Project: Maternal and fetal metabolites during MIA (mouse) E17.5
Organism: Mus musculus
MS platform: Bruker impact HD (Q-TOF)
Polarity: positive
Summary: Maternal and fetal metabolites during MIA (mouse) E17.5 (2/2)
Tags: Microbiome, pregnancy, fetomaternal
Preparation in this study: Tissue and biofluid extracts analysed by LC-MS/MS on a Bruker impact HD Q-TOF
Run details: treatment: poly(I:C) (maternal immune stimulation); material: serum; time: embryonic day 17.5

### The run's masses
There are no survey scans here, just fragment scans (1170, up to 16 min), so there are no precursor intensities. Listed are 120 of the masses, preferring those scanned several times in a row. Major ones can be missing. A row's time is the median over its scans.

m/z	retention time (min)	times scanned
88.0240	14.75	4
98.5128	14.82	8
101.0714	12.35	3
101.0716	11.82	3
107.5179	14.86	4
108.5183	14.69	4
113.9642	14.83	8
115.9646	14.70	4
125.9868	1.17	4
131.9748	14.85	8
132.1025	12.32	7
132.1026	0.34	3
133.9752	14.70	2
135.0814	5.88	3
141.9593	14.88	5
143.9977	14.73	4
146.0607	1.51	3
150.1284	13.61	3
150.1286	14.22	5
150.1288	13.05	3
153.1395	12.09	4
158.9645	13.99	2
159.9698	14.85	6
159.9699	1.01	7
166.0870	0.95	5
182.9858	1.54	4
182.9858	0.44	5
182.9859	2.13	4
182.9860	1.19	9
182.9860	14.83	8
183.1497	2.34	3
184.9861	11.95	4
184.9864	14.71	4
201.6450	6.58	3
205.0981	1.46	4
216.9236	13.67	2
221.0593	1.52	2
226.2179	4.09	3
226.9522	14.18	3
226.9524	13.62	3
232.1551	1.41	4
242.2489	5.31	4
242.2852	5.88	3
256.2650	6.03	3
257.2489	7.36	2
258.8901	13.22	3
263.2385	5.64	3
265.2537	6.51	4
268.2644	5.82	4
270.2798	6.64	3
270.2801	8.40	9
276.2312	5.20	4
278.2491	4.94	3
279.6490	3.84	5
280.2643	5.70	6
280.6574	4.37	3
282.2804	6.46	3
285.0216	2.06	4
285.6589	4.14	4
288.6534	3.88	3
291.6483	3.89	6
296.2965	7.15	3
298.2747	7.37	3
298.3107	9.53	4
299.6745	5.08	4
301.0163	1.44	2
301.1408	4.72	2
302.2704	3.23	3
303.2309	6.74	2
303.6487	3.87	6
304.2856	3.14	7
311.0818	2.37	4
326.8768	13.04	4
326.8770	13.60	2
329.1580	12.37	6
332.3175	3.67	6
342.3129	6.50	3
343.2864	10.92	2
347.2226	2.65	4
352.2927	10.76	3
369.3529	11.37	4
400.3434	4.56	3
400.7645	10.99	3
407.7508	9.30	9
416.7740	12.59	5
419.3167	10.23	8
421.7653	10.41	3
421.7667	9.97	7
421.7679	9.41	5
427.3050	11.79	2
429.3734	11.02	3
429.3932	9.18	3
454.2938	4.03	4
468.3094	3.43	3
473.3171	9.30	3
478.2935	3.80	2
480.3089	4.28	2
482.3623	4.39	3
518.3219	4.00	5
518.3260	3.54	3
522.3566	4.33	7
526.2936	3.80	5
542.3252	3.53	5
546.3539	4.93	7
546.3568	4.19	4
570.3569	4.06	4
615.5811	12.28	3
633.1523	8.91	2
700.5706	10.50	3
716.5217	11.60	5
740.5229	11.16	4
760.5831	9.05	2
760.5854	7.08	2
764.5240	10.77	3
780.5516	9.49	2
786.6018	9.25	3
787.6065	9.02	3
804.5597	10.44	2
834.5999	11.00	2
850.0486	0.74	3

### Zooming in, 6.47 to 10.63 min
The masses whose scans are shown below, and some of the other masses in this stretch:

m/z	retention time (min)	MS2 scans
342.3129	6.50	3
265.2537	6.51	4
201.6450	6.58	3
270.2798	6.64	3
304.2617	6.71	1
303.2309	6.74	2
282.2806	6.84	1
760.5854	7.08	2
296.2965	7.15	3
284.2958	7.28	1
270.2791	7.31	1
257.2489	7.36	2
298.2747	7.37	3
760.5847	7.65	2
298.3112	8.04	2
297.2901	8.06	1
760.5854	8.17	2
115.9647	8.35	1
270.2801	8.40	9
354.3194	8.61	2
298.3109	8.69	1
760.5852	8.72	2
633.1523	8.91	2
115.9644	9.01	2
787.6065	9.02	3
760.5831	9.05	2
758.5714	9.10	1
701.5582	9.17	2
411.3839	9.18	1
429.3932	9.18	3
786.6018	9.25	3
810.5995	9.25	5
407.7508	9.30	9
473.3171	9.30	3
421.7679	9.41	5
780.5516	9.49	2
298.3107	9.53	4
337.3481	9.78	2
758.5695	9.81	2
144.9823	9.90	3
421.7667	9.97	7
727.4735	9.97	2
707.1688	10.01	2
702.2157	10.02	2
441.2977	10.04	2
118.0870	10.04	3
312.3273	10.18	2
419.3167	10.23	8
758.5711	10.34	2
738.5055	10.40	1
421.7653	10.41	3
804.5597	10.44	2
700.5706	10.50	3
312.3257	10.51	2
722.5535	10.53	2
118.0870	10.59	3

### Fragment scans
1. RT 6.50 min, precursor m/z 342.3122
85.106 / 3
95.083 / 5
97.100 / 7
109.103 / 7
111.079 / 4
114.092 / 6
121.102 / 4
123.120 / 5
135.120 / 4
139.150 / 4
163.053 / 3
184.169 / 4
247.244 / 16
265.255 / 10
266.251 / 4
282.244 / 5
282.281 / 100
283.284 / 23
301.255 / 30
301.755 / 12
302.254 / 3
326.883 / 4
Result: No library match. Candidate ion formulas, none certain: C19H40N3O2+ 0.11.

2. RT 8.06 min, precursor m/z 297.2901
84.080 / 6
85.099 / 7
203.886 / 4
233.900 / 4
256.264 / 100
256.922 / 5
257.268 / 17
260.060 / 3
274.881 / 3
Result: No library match. Candidate ion formulas, none certain: C18H37N2O+ 0.21.

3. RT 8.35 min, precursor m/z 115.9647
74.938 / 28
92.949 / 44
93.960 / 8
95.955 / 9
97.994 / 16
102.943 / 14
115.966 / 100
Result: Probably not a sample metabolite as such: nickel adduct ion, NiC2H4NO+. (p = 0.58)

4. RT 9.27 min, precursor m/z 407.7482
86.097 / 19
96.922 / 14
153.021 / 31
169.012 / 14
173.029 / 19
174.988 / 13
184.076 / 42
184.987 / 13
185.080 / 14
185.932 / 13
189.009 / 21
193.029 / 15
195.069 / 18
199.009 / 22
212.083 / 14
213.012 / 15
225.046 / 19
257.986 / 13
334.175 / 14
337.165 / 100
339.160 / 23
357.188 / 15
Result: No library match. No formula scored well.

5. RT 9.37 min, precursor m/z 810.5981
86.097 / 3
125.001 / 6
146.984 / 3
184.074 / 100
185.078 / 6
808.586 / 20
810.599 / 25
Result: Ion C46H85NO8P+, likely [M+H]+ of C46H84NO8P; structure open. (p = 0.94). Class: Glycerophospholipids.
Peak formulas, by exact mass:
  m/z 125.001 C2H6O4P+
  m/z 810.599 precursor

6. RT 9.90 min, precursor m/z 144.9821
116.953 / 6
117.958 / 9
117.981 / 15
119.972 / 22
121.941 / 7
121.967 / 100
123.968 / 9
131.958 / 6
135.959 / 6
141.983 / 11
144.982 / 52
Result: Reads as inorganic or metal-containing ion. (p = 0.80)

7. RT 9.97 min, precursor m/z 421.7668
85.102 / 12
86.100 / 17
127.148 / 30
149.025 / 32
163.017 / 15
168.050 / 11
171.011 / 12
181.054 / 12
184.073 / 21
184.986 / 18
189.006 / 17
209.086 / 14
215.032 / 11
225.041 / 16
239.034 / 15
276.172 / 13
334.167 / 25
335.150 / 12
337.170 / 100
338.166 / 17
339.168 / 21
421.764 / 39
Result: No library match. No formula scored well.

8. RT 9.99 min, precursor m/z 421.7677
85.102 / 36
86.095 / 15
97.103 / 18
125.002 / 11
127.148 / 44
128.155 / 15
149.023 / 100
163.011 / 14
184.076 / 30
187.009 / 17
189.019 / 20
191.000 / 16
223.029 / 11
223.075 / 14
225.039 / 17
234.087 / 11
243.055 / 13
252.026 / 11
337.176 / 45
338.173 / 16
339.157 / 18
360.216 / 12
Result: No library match. No formula scored well.

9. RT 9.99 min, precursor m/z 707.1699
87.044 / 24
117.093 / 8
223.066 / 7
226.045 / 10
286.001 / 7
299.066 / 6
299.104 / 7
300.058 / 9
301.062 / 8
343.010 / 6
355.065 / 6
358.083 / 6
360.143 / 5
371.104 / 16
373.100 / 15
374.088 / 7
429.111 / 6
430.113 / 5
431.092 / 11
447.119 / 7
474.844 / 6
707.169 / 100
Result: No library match. No formula scored well.

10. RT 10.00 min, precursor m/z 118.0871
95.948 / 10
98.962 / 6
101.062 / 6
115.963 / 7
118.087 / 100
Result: Ion formula probably C5H12NO2+.

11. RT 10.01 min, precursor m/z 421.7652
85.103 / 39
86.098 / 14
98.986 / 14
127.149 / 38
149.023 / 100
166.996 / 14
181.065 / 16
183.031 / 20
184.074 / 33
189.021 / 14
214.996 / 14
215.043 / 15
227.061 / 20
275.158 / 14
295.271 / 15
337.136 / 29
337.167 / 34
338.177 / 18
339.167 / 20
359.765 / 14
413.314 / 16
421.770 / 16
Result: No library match. No formula scored well.

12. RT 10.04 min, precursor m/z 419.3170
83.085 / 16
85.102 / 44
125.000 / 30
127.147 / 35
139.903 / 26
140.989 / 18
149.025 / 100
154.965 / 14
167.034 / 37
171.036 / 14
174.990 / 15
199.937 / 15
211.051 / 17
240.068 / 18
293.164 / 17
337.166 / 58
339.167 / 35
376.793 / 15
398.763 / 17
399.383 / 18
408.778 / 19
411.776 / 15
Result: Ion formula probably C26H43O4+. Much of the strong signal is not assigned to this ion.

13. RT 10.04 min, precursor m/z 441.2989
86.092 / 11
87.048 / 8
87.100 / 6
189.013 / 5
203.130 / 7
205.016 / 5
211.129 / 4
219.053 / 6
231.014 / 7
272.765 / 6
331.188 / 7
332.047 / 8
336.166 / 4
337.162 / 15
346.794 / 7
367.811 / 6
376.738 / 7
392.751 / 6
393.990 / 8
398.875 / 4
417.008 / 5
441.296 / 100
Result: Ion formula probably C26H42NaO4+. This ion alone may not settle the call.

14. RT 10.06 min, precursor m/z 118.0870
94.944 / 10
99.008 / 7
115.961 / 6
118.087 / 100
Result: Ion formula probably C5H12NO2+.

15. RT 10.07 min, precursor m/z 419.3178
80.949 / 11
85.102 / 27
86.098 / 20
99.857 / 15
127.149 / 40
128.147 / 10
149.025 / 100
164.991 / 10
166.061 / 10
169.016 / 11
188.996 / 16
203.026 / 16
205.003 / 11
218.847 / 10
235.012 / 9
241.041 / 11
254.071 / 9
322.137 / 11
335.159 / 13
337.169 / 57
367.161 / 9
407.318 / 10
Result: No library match. No formula scored well.

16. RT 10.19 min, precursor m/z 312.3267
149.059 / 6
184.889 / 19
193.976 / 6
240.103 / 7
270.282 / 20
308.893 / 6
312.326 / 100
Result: Ion formula probably C20H42NO+.

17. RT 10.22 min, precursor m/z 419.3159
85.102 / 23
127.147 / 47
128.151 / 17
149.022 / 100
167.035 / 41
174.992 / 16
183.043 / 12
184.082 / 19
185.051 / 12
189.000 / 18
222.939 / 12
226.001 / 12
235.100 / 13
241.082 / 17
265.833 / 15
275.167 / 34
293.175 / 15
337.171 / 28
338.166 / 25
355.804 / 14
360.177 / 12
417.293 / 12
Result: Ion C26H43O4+, likely [M+H]+ of C26H42O4; structure open. Much of the strong signal is not assigned to this ion.

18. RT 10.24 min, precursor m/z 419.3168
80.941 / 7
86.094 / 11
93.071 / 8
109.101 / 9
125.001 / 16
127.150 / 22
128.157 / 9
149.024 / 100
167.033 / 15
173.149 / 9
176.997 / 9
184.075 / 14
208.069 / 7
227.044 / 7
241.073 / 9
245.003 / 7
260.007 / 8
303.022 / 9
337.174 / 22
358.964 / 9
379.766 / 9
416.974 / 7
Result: Ion C26H43O4+, likely [M+H]+ of C26H42O4; structure open. (p = 0.80). Class: Benzene and substituted derivatives.
Peak formulas, by exact mass:
  m/z 93.071 C7H9+
  m/z 109.101 C8H13+
  m/z 149.024 C8H5O3+
  m/z 167.033 C8H7O4+
Ranked candidates for C26H42O4 [M+H]+:
  Diisononyl phthalate, CC(C)CCCCCCOC(=O)c1ccccc1C(=O)OCCCCCCC(C)C (8%)
  Di(2,6-dimethyl-4-heptyl) phthalate, CC(C)CC(CC(C)C)OC(=O)c1ccccc1C(=O)OC(CC(C)C)CC(C)C (6%)
  none of these (86%)

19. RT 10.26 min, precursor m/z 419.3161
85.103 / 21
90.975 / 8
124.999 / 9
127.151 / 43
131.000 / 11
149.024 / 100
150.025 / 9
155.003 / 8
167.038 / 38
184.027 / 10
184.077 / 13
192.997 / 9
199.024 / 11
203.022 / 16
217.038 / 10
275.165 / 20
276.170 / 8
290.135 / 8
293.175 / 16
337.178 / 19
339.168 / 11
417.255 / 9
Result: Ion C26H43O4+, likely [M+H]+ of C26H42O4; structure open. Much of the strong signal is not assigned to this ion.

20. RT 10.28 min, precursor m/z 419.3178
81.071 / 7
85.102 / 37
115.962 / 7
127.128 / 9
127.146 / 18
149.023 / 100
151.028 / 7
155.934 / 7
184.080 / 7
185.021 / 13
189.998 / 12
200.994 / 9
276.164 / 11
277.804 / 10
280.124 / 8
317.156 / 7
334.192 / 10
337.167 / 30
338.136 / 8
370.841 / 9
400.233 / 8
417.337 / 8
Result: Ion formula probably C26H43O4+. (p = 0.86). Class: Benzene and substituted derivatives.
Peak formulas, by exact mass:
  m/z 81.071 C6H9+
  m/z 85.102 C6H13+
  m/z 149.023 C8H5O3+
Ranked candidates for C26H42O4 [M+H]+:
  Diisononyl phthalate, CC(C)CCCCCCOC(=O)c1ccccc1C(=O)OCCCCCCC(C)C (10%)
  bis(3,4,4-trimethylhexyl) benzene-1,2-dicarboxylate, CCC(C)(C)C(C)CCOC(=O)c1ccccc1C(=O)OCCC(C)C(C)(C)CC (3%)
  none of these (87%)

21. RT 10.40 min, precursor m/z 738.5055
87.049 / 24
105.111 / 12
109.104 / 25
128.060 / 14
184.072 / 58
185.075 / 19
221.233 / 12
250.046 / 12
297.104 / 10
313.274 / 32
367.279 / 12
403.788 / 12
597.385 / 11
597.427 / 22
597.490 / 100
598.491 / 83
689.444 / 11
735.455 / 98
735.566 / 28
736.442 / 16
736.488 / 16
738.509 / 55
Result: Ion formula probably C41H73NO8P+. (p = 0.87). Class: Glycerophospholipids.
Peak formulas, by exact mass:
  m/z 184.072 C5H15NO4P+
  m/z 250.046 C8H13NO6P+
  m/z 313.274 C19H37O3+
  m/z 597.427 C34H62O6P+
  m/z 597.490 C39H65O4+
  m/z 598.491 C35H69NO4P+
  m/z 738.509 precursor

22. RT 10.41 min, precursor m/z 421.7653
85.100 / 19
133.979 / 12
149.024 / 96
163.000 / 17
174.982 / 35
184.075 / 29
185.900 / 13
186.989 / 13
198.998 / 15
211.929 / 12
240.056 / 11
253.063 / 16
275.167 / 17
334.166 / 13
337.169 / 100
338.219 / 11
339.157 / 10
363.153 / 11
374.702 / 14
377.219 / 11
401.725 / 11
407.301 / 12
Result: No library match. No formula scored well.

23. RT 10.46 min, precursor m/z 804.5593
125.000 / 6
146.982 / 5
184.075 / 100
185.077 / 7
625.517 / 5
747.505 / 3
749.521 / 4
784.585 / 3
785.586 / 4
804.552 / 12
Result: Probably PC 38:7, C46H78NO8P, as [M+H]+. This scan alone may not settle the call. (p = 0.89).
Peak formulas, by exact mass:
  m/z 125.000 C2H6O4P+
  m/z 804.552 precursor

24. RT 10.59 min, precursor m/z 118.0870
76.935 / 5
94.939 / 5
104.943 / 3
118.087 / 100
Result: Ion formula probably C5H12NO2+. This scan alone may not settle the call.

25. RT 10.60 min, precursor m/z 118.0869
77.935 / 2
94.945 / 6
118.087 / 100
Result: Ion formula probably C5H12NO2+. This scan alone may not settle the call.

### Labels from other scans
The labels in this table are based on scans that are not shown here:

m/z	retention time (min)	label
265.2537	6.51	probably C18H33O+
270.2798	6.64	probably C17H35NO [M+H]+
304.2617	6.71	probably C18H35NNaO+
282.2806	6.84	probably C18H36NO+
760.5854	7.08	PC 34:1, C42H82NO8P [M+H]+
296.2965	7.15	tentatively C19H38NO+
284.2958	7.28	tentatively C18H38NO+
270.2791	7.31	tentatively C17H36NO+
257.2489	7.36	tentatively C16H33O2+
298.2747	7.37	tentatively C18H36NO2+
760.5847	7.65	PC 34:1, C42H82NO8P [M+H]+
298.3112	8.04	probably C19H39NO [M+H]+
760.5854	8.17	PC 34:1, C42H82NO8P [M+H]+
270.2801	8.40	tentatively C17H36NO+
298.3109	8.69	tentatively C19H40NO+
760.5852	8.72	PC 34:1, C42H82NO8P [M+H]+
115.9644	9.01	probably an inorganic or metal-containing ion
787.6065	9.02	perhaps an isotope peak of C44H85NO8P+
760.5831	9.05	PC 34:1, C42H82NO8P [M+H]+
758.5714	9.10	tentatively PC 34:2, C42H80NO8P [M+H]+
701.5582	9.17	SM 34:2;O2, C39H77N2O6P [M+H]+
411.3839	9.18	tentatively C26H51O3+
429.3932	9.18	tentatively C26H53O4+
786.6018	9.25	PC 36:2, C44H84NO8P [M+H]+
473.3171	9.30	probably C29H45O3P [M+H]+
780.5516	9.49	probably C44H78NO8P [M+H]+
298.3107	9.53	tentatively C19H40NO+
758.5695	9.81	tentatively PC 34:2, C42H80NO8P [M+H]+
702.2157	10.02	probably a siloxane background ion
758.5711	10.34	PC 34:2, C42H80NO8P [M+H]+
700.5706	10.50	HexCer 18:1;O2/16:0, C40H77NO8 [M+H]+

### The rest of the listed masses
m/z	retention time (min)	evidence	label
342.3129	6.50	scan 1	unknown
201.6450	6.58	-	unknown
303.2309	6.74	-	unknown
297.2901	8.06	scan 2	unknown
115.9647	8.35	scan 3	probably a nickel adduct ion
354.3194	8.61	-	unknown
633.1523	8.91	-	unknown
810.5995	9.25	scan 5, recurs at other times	probably C46H84NO8P [M+H]+ (perhaps background, or a peak's tail)
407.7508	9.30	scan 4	unknown
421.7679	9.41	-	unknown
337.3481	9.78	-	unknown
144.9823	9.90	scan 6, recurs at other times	probably an inorganic or metal-containing ion (perhaps background, or a peak's tail)
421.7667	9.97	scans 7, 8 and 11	unknown
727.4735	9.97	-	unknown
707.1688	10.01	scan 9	unknown
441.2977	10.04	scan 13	tentatively C26H42NaO4+
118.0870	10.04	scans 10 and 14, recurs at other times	tentatively C5H12NO2+ (perhaps background, or a peak's tail)
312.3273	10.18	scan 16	tentatively C20H42NO+
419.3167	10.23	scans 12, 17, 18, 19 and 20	probably C26H42O4 [M+H]+ (the spectrum may be mixed)
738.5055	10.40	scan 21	tentatively C41H73NO8P+
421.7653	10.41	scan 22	unknown
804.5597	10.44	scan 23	likely PC 38:7, C46H78NO8P [M+H]+
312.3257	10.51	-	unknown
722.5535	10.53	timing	probably [M+Na]+ of the molecule that gives 700.5706 (HexCer 18:1;O2/16:0)
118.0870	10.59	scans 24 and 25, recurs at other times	tentatively C5H12NO2+ (perhaps background, or a peak's tail)

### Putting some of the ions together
- At 10.50 min, 2 masses probably come from one molecule, HexCer 18:1;O2/16:0 (C40H77NO8): 700.5706 [M+H]+ and 722.5535 [M+Na]+.